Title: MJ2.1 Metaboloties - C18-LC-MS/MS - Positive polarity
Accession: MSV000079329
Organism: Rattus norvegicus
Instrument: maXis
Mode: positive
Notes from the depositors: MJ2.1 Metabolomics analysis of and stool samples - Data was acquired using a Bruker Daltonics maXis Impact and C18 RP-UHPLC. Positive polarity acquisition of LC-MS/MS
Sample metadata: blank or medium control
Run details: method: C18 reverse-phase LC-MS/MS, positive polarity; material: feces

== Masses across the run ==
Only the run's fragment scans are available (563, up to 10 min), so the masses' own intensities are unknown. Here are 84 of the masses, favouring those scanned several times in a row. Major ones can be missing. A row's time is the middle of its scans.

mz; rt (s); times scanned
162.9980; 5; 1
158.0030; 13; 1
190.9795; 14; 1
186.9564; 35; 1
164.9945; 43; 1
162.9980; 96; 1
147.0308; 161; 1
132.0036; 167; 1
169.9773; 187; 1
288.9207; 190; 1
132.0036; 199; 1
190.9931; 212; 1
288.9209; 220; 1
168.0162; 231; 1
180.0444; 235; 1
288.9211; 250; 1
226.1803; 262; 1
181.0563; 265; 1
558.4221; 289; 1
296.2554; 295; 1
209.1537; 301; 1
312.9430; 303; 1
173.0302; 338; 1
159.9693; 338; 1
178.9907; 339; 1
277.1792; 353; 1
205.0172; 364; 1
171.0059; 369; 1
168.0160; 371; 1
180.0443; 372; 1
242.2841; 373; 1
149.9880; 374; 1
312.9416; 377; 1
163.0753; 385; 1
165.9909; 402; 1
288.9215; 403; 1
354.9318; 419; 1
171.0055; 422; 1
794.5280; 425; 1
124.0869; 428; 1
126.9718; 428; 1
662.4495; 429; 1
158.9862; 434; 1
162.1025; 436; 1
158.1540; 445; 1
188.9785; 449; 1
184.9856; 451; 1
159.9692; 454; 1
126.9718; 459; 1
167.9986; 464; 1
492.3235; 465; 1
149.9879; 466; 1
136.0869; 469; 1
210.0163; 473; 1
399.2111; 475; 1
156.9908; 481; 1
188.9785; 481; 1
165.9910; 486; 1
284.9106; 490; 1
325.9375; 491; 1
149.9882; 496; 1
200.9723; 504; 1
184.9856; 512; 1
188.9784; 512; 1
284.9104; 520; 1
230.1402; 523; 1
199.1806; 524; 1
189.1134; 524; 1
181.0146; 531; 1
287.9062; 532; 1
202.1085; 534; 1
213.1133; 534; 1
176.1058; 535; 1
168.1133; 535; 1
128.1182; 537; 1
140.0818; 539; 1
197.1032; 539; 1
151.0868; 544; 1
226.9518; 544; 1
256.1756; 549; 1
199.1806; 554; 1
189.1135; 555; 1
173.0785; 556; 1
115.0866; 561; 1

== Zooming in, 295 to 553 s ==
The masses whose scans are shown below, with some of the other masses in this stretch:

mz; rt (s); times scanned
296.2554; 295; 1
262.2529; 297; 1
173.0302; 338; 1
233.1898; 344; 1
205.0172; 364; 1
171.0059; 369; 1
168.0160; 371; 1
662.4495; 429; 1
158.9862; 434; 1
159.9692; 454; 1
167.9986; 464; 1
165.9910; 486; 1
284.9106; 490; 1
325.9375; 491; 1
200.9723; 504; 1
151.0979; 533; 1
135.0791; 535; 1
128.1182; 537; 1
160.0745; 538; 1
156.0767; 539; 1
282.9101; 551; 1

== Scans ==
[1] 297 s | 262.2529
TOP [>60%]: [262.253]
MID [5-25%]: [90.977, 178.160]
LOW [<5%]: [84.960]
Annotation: Ion formula C18H32N+; adduct and structure open. This scan alone may not settle the call. Estimated probability 0.92.
Annotated peaks:
- m/z 178.160 C12H20N+ (C6H12 lost)
- m/z 262.253 precursor

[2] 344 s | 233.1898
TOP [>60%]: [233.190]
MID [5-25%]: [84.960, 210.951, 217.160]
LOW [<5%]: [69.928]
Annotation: Best ion formula, uncertain: C16H25O+. Another ion of the same compound would help confirm this.

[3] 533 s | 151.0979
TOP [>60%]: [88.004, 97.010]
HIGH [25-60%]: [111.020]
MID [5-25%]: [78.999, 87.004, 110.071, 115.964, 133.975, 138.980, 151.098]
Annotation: Best ion formula, uncertain: C7H11N4+. The call may need more than this one scan. Much of the strong signal is not assigned to this ion.

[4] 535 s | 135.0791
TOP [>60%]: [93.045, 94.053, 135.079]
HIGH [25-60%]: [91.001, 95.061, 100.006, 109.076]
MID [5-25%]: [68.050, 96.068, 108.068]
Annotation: Losses from the precursor: HCN to 108.068. Formula: undetermined. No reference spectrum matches.

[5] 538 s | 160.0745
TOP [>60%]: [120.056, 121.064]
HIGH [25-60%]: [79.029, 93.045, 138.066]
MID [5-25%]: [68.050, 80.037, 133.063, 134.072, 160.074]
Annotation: Formula: undetermined. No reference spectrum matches.

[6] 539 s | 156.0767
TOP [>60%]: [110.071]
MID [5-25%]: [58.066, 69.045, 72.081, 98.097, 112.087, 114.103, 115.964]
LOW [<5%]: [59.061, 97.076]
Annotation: Tentatively histidine, NC(Cc1c[nH]cn1)C(=O)O (C6H9N3O2, [M+H]+). Estimated probability 0.62.
Annotated peaks:
- m/z 58.066 C3H8N+ (C3H2N2O2 lost)
- m/z 59.061 C2H7N2+ (C4H3NO2 lost)
- m/z 69.045 C3H5N2+ (C3H5NO2 lost)
- m/z 72.081 C4H10N+ (C2N2O2 lost)
- m/z 97.076 C5H9N2+ (CHNO2 lost)
- m/z 110.071 C5H8N3+ (CH2O2 lost)
- m/z 112.087 C5H10N3+ (CO2 lost)
Ranked candidates for C6H9N3O2 [M+H]+:
- 0.62 histidine, NC(Cc1c[nH]cn1)C(=O)O
- 0.38 none of these

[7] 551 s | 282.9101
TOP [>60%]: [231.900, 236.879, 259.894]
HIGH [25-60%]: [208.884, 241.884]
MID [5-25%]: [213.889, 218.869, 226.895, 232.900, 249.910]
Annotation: Likely inorganic or metal-containing ion. Estimated probability 0.80.

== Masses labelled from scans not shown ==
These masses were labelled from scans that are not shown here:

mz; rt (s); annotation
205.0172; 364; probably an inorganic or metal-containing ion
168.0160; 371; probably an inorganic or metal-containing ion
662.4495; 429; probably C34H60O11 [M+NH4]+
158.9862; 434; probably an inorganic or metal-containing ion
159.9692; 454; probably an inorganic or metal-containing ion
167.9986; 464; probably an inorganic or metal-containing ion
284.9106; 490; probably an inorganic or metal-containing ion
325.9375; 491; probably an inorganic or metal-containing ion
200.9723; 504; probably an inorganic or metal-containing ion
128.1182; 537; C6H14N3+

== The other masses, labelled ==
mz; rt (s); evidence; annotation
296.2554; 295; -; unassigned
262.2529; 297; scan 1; probably C18H32N+
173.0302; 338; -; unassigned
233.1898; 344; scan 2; tentatively C16H25O+
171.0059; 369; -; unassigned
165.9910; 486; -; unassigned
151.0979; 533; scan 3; tentatively C7H11N4+ (the spectrum may be mixed)
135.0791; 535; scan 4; unassigned
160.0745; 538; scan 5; unassigned
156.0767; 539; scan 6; tentatively histidine, C6H9N3O2 [M+H]+
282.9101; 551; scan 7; probably an inorganic or metal-containing ion